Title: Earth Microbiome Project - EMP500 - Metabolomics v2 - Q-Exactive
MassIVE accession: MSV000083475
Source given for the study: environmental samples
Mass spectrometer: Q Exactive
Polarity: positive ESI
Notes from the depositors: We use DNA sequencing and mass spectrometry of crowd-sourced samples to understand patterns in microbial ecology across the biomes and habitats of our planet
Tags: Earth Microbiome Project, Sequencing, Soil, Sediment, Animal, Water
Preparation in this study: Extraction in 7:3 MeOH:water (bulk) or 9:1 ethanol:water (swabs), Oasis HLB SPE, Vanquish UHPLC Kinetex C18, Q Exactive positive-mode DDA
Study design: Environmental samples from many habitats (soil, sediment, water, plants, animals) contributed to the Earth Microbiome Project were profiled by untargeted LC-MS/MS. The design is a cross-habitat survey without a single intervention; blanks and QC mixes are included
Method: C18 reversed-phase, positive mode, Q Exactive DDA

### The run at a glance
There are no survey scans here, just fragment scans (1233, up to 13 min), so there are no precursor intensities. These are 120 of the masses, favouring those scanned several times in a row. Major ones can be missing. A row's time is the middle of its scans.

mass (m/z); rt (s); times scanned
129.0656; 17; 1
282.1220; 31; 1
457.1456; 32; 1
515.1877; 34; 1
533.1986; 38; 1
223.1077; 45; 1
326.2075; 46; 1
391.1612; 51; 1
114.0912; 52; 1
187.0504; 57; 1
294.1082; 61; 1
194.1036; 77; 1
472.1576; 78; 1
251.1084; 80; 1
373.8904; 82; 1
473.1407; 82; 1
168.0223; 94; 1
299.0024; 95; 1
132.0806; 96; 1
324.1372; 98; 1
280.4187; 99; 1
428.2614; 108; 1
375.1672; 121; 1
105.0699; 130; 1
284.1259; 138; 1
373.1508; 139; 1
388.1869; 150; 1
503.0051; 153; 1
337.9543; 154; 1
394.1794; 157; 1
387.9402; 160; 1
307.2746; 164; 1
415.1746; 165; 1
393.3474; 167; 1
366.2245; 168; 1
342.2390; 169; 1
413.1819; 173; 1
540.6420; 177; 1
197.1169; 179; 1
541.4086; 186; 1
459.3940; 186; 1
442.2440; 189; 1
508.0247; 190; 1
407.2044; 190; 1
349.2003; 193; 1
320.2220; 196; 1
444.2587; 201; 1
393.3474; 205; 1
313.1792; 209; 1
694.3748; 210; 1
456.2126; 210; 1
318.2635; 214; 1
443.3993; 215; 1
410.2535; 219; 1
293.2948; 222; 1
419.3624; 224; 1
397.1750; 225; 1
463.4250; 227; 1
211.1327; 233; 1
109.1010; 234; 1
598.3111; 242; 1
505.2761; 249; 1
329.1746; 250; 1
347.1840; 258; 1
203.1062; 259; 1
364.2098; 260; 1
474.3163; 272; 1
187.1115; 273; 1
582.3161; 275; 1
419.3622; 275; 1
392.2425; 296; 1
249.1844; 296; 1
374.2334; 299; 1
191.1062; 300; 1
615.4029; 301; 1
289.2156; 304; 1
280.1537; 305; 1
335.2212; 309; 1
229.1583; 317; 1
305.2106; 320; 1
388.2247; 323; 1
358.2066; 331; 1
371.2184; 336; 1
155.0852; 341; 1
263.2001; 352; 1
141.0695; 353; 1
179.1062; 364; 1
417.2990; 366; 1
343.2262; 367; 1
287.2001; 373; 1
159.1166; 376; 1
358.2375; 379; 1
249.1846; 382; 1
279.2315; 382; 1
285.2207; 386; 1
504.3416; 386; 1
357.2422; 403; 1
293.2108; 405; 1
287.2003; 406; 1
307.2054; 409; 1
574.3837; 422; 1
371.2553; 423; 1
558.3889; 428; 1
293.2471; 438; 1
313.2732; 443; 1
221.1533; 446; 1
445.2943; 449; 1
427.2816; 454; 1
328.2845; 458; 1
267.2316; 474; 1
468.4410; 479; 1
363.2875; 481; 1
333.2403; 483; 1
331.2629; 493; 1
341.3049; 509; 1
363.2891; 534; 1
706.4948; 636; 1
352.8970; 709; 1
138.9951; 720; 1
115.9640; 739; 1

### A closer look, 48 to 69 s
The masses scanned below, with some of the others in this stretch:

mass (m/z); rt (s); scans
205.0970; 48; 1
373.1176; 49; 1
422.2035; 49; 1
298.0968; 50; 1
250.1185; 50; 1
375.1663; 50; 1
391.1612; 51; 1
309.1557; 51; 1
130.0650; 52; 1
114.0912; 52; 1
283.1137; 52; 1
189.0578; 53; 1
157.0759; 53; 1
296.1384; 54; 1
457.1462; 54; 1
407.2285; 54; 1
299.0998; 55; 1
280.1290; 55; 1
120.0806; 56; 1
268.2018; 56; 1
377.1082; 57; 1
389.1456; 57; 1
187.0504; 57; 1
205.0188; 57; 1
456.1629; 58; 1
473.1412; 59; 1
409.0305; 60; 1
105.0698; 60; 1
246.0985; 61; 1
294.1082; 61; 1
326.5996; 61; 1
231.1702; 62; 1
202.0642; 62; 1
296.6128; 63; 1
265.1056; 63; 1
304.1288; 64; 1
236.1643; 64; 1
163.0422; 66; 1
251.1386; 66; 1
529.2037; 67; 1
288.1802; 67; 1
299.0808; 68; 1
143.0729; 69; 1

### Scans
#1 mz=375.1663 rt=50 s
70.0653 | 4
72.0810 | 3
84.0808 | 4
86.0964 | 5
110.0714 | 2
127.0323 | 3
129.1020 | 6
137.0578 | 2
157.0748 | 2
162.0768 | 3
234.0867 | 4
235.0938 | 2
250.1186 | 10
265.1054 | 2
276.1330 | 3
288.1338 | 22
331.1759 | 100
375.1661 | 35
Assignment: Precursor loses CO2 to 331.1759. Fragments with one fitting formula: 129.1020 C6H13N2O+. Formula candidates: C18H23N4O5+ 0.28. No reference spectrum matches.

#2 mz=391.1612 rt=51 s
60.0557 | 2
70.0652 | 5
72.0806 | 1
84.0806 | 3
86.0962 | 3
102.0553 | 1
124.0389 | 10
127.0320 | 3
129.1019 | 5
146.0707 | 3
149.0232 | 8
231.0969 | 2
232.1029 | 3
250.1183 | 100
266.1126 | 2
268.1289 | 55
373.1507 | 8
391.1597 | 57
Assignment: Ion formula probably C18H23N4O6+. Estimated probability 0.75.
Peaks:
m/z 70.0652 C4H8N+
m/z 124.0389 C6H6NO2+
m/z 129.1019 C6H13N2O+
m/z 149.0232 C8H5O3+
m/z 250.1183 C12H16N3O3+
m/z 268.1289 C12H18N3O4+
m/z 373.1507 C18H21N4O5+ loss of H2O
m/z 391.1597 C18H23N4O6+ precursor

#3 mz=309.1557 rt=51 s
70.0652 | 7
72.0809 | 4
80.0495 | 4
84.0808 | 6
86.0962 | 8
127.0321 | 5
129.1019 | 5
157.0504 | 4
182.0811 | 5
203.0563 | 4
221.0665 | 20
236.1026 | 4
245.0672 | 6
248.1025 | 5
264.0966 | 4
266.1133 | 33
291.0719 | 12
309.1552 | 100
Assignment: Fragments with one fitting formula: 129.1019 C6H13N2O+, 86.0962 C5H12N+, 84.0808 C5H10N+, 80.0495 C5H6N+, 72.0809 C4H10N+, 70.0652 C4H8N+. Commonly read as 86.0962 (leucine or isoleucine immonium), 84.0808 (lysine or pipecolate immonium), 70.0652 (proline immonium), though other structures fit. No formula scored well. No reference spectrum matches.

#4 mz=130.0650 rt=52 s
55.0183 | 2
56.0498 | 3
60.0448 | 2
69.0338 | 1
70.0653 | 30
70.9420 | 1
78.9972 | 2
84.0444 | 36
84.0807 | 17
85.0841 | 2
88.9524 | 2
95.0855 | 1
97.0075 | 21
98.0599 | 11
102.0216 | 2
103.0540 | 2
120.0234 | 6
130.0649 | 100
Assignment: Ion formula probably C9H8N+.

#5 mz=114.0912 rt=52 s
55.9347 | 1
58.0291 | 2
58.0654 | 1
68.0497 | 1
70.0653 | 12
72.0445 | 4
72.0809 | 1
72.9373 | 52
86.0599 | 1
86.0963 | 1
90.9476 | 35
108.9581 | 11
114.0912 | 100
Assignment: Ion formula probably C6H12NO+.

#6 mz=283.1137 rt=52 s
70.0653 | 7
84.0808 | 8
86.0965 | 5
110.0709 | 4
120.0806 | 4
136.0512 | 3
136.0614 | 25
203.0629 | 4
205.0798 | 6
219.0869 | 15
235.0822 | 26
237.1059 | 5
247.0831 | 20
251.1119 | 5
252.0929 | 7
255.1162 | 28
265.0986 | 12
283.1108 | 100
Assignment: Fragments with one fitting formula: 136.0614 C5H6N5+, 110.0709 C5H8N3+, 70.0653 C4H8N+. Commonly read as 136.0614 (protonated adenine), 70.0653 (proline immonium), though other structures fit. No formula scored well. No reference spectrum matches.

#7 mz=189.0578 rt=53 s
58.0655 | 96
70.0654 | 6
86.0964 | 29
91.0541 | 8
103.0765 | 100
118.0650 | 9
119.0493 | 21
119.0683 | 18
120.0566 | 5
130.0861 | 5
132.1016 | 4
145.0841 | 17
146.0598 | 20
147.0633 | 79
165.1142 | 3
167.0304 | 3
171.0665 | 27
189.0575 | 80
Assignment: No formula scored well. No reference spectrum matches.

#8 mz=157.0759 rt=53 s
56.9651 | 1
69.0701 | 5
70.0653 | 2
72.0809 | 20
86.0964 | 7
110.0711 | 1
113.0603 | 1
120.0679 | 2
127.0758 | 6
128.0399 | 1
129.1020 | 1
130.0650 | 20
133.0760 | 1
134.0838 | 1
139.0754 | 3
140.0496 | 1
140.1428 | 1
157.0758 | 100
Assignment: C10H9N2+; most likely C10H8N2 as [M+H]+. No structure assigned.

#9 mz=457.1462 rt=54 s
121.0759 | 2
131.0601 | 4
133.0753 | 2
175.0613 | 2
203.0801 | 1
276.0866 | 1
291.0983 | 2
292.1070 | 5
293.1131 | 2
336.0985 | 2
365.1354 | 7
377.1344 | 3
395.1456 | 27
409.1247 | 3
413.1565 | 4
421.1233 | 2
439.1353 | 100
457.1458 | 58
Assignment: Precursor loses H2O to 439.1353. No formula scored well. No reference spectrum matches.

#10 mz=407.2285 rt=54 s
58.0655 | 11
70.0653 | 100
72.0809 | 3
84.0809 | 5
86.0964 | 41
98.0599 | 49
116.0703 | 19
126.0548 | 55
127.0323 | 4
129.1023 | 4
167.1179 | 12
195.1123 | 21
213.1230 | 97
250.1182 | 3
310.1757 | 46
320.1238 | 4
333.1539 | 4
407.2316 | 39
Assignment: C20H31N4O5+; most likely C20H30N4O5 as [M+H]+. No structure assigned. Estimated probability 0.98.
Peaks:
m/z 58.0655 C3H8N+
m/z 70.0653 C4H8N+
m/z 84.0809 C5H10N+
m/z 86.0964 C5H12N+
m/z 98.0599 C5H8NO+
m/z 116.0703 C5H10NO2+
m/z 126.0548 C6H8NO2+
m/z 129.1023 C6H13N2O+
m/z 167.1179 C9H15N2O+
m/z 195.1123 C10H15N2O2+
m/z 213.1230 C10H17N2O3+
m/z 310.1757 C15H24N3O4+ loss of C5H7NO
m/z 407.2316 C20H31N4O5+ precursor
Chance of each structure for C20H30N4O5 [M+H]+:
22% O=C(O)C1CCCN1C(=O)C1CCCN1C(=O)C1CCCN1C(=O)C1CCCN1 (in silico)
3% O=C(OC(=O)C1CCCN1C(=O)C1CCCN1)C1CCCN1C(=O)C1CCCN1
75% none of these

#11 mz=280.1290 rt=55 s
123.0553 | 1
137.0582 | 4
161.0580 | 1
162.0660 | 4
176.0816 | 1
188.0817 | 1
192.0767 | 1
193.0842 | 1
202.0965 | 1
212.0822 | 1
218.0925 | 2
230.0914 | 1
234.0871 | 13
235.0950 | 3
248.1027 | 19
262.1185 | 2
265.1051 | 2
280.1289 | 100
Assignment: Composition C13H18N3O4+; not identified further. Estimated probability 0.95.
Peaks:
m/z 137.0582 C6H7N3O+•
m/z 162.0660 C8H8N3O+
m/z 176.0816 C9H10N3O+
m/z 188.0817 C10H10N3O+ loss of C3H8O3
m/z 218.0925 C11H12N3O2+ loss of C2H6O2
m/z 234.0871 C11H12N3O3+ loss of C2H6O
m/z 235.0950 C11H13N3O3+•
m/z 248.1027 C12H14N3O3+ loss of CH4O
m/z 262.1185 C13H16N3O3+ loss of H2O
m/z 265.1051 C12H15N3O4+•
m/z 280.1289 C13H18N3O4+ precursor

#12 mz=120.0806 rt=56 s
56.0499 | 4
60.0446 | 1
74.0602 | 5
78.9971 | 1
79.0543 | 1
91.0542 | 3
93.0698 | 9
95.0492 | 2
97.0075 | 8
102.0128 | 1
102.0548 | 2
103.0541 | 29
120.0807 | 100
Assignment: Composition C8H10N+; not identified further. Estimated probability 1.00.
Peaks:
m/z 56.0499 C3H6N+ loss of C5H4
m/z 91.0542 C7H7+ loss of CH3N
m/z 93.0698 C7H9+ loss of HCN
m/z 103.0541 C8H7+ loss of NH3
m/z 120.0807 C8H10N+ precursor

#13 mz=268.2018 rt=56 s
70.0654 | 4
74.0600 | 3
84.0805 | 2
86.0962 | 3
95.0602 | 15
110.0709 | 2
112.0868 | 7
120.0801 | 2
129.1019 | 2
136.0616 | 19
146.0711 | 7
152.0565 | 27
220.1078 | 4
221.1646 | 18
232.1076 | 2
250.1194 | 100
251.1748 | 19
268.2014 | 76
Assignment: Ion formula probably C14H26N3O2+. This spectrum alone may not be enough to confirm it.

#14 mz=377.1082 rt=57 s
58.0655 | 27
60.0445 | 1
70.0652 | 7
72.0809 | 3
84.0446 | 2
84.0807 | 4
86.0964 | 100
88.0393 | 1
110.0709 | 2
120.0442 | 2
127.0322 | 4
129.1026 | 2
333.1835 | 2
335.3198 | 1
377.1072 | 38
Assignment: Ion formula probably C14H23KN2NaO6+. This ion alone may not settle the call. Estimated probability 0.64.
Peaks:
m/z 58.0655 C3H8N+
m/z 70.0652 C4H8N+
m/z 86.0964 C5H12N+
m/z 377.1072 C14H23KN2NaO6+ precursor

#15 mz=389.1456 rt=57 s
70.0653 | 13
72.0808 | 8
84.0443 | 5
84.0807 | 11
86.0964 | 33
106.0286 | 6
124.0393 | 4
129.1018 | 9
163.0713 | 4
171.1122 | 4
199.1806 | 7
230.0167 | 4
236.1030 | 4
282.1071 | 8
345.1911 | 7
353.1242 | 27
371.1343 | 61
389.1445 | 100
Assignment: Precursor loses H2O to 371.1343, 2 H2O to 353.1242. Fragments with one fitting formula: 171.1122 C8H15N2O2+, 129.1018 C6H13N2O+, 124.0393 C6H6NO2+, 86.0964 C5H12N+, 84.0807 C5H10N+, 84.0443 C4H6NO+, 72.0808 C4H10N+, 70.0653 C4H8N+. Commonly read as 86.0964 (leucine or isoleucine immonium), 84.0807 (lysine or pipecolate immonium), 70.0653 (proline immonium), though other structures fit. Formula candidates: C18H21N4O6+ 0.46. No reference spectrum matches.

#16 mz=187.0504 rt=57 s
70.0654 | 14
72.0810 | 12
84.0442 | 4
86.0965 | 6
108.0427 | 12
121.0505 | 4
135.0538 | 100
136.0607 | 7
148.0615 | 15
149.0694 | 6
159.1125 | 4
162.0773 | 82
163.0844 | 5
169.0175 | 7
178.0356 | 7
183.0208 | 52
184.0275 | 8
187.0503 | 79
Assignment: Composition C10H7N2O2+; not identified further. A better scan would help confirm this. Much of the strong signal is not assigned to this ion.

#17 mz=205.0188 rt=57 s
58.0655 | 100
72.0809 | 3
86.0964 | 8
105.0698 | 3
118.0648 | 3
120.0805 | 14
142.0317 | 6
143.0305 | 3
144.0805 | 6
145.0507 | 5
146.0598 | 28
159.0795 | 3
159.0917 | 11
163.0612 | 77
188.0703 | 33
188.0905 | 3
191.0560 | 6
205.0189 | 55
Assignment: Fragments with one fitting formula: 145.0507 C7H5N4+. No formula scored well. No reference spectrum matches.

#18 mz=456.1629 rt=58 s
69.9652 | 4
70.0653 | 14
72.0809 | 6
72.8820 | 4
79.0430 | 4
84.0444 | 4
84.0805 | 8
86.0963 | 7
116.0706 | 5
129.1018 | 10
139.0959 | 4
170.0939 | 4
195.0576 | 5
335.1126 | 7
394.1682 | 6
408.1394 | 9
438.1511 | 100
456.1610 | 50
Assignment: Precursor loses H2O to 438.1511. Fragments with one fitting formula: 129.1018 C6H13N2O+, 116.0706 C5H10NO2+, 86.0963 C5H12N+, 84.0805 C5H10N+, 72.0809 C4H10N+, 70.0653 C4H8N+. No formula scored well. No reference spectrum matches.

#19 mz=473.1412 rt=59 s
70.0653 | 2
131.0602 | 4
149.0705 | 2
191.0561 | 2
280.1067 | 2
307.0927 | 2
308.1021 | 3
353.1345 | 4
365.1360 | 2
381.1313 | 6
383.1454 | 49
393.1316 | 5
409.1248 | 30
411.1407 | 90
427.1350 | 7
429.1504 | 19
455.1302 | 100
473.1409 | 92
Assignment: Ion formula probably C22H26NaO10+. Estimated probability 0.53.
Peaks:
m/z 381.1313 C20H22NaO6+ loss of C2H4O4
m/z 383.1454 C20H24NaO6+ loss of C2H2O4
m/z 393.1316 C21H22NaO6+ loss of CH4O4
m/z 409.1248 C21H22NaO7+ loss of CH2O2 + H2O
m/z 411.1407 C21H24NaO7+ loss of CH2O3
m/z 427.1350 C21H24NaO8+ loss of CH2O2
m/z 429.1504 C21H26NaO8+ loss of CO2
m/z 455.1302 C22H24NaO9+ loss of H2O
m/z 473.1409 C22H26NaO10+ precursor

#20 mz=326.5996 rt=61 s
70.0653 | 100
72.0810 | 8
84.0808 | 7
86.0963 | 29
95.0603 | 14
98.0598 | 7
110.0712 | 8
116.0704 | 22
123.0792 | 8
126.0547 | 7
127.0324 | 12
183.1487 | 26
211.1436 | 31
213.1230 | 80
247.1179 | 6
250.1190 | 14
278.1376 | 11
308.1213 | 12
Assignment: Fragments with one fitting formula: 126.0547 C6H8NO2+, 116.0704 C5H10NO2+, 110.0712 C5H8N3+, 98.0598 C5H8NO+, 95.0603 C5H7N2+, 86.0963 C5H12N+, 84.0808 C5H10N+, 72.0810 C4H10N+, 70.0653 C4H8N+. Commonly read as 86.0963 (leucine or isoleucine immonium), 70.0653 (proline immonium), though other structures fit. No formula scored well. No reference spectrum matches.

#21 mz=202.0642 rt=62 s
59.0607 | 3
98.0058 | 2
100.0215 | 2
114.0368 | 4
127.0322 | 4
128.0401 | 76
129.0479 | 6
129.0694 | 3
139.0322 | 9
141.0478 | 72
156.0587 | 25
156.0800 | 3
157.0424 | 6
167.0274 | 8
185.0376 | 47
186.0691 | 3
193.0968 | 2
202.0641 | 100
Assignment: Tentatively Ovothiol A, Cn1cnc(S)c1CC(N)C(=O)O (C7H11N3O2S, [M+H]+). Estimated probability 0.54.
Peaks:
m/z 59.0607 C2H7N2+
m/z 114.0368 C5H8NS+ loss of C2H4N2O2
m/z 127.0322 C5H7N2S+ loss of C2H5NO2
m/z 129.0479 C5H9N2S+ loss of C2H3NO2
m/z 139.0322 C6H7N2S+ loss of CH5NO2
m/z 141.0478 C6H9N2S+ loss of CH3NO2
m/z 156.0587 C6H10N3S+ loss of CH2O2
m/z 157.0424 C6H9N2OS+ loss of CH3NO
m/z 167.0274 C7H7N2OS+ loss of H2O + NH3
m/z 185.0376 C7H9N2O2S+ loss of NH3
m/z 202.0641 C7H12N3O2S+ precursor
Chance of each structure for C7H11N3O2S [M+H]+:
54% Ovothiol A, Cn1cnc(S)c1CC(N)C(=O)O
9% Cn1cnc(CC(N)C(=O)O)c1S
5% Cn1c(CC(N)C(=O)O)c[nH]c1=S
32% none of these

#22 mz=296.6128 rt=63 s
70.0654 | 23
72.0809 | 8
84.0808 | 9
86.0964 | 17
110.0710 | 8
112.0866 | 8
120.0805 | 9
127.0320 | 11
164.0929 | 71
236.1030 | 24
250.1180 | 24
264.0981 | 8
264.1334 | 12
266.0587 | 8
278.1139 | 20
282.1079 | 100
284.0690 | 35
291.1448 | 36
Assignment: Fragments with one fitting formula: 86.0964 C5H12N+, 84.0808 C5H10N+, 72.0809 C4H10N+, 70.0654 C4H8N+. Commonly read as 86.0964 (leucine or isoleucine immonium), 70.0654 (proline immonium), though other structures fit. No formula scored well. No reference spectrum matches.

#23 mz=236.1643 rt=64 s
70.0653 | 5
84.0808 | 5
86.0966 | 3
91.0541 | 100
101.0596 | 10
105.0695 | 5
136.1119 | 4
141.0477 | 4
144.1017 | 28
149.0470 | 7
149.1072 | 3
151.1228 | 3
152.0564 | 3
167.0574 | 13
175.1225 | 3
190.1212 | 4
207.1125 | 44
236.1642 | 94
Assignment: Composition C14H22NO2+; not identified further. Estimated probability 0.99.
Peaks:
m/z 70.0653 C4H8N+
m/z 84.0808 C5H10N+
m/z 91.0541 C7H7+
m/z 101.0596 C5H9O2+
m/z 105.0695 C8H9+
m/z 144.1017 C7H14NO2+ loss of C7H8
m/z 236.1642 C14H22NO2+ precursor
Chance of each structure for C14H22NO2 [M]+:
17% C[N+](C)(CCCCC(=O)O)Cc1ccccc1 (in silico)
83% none of these

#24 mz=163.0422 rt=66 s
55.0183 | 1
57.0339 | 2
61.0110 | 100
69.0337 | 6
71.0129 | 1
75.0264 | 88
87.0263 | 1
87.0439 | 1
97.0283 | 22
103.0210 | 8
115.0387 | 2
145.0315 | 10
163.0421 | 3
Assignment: Composition C6H11O3S+; not identified further. Estimated probability 1.00.
Peaks:
m/z 61.0110 C2H5S+
m/z 69.0337 C4H5O+ loss of C2H6O2S
m/z 75.0264 C3H7S+ loss of C3H4O3
m/z 97.0283 C5H5O2+
m/z 103.0210 C4H7OS+ loss of C2H4O2
m/z 145.0315 C6H9O2S+ loss of H2O
m/z 163.0421 C6H11O3S+ precursor

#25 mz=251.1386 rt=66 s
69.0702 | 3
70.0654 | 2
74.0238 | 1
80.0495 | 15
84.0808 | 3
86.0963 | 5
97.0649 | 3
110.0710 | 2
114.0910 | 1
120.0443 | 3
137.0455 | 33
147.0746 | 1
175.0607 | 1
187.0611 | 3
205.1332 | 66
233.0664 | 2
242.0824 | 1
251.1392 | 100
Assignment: Composition C13H19N2O3+; not identified further. Estimated probability 0.99. Class: Carboxylic acids and derivatives.
Peaks:
m/z 69.0702 C5H9+
m/z 80.0495 C5H6N+
m/z 84.0808 C5H10N+
m/z 86.0963 C5H12N+
m/z 97.0649 C6H9O+
m/z 120.0443 C7H6NO+
m/z 205.1332 C12H17N2O+ loss of CH2O2
m/z 251.1392 C13H19N2O3+ precursor

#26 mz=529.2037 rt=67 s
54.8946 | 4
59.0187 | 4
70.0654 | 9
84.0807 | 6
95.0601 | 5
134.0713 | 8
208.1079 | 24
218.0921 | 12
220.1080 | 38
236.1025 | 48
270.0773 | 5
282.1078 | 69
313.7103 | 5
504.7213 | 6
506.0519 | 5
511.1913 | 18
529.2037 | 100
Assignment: Fragments with one fitting formula: 134.0713 C7H8N3+, 95.0601 C5H7N2+, 84.0807 C5H10N+, 70.0654 C4H8N+. Formula candidates: C24H29N6O8+ 0.32. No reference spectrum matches.

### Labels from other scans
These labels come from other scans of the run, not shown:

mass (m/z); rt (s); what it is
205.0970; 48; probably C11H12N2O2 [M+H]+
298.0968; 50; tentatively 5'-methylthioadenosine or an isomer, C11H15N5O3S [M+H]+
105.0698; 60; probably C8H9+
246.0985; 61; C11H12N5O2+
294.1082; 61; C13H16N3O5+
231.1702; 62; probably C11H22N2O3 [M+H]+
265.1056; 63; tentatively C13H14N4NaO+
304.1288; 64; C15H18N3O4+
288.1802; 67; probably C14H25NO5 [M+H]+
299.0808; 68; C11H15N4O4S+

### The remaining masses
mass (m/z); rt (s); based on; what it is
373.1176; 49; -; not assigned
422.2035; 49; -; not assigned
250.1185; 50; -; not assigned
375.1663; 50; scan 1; not assigned
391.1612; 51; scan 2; tentatively C18H23N4O6+
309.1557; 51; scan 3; not assigned
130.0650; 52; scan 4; tentatively C9H8N+
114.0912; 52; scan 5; tentatively C6H12NO+
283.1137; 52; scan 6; not assigned
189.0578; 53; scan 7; not assigned
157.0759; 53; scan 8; probably C10H8N2 [M+H]+
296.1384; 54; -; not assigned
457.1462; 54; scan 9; not assigned
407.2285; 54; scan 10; probably C20H30N4O5 [M+H]+
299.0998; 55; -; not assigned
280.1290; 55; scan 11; C13H18N3O4+
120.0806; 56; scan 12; C8H10N+
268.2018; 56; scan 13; tentatively C14H26N3O2+
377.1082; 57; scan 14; tentatively C14H23KN2NaO6+
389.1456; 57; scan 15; not assigned
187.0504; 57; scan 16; probably C10H7N2O2+ (the spectrum may be mixed)
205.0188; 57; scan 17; not assigned
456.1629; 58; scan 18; not assigned
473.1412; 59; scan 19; tentatively C22H26NaO10+
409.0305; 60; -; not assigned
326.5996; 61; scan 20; not assigned
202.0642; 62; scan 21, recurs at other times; tentatively Ovothiol A, C7H11N3O2S [M+H]+ (perhaps background, or a peak's tail)
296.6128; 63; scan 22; not assigned
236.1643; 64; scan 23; C14H22NO2+
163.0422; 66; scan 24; C6H11O3S+
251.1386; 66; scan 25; C13H19N2O3+
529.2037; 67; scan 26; not assigned
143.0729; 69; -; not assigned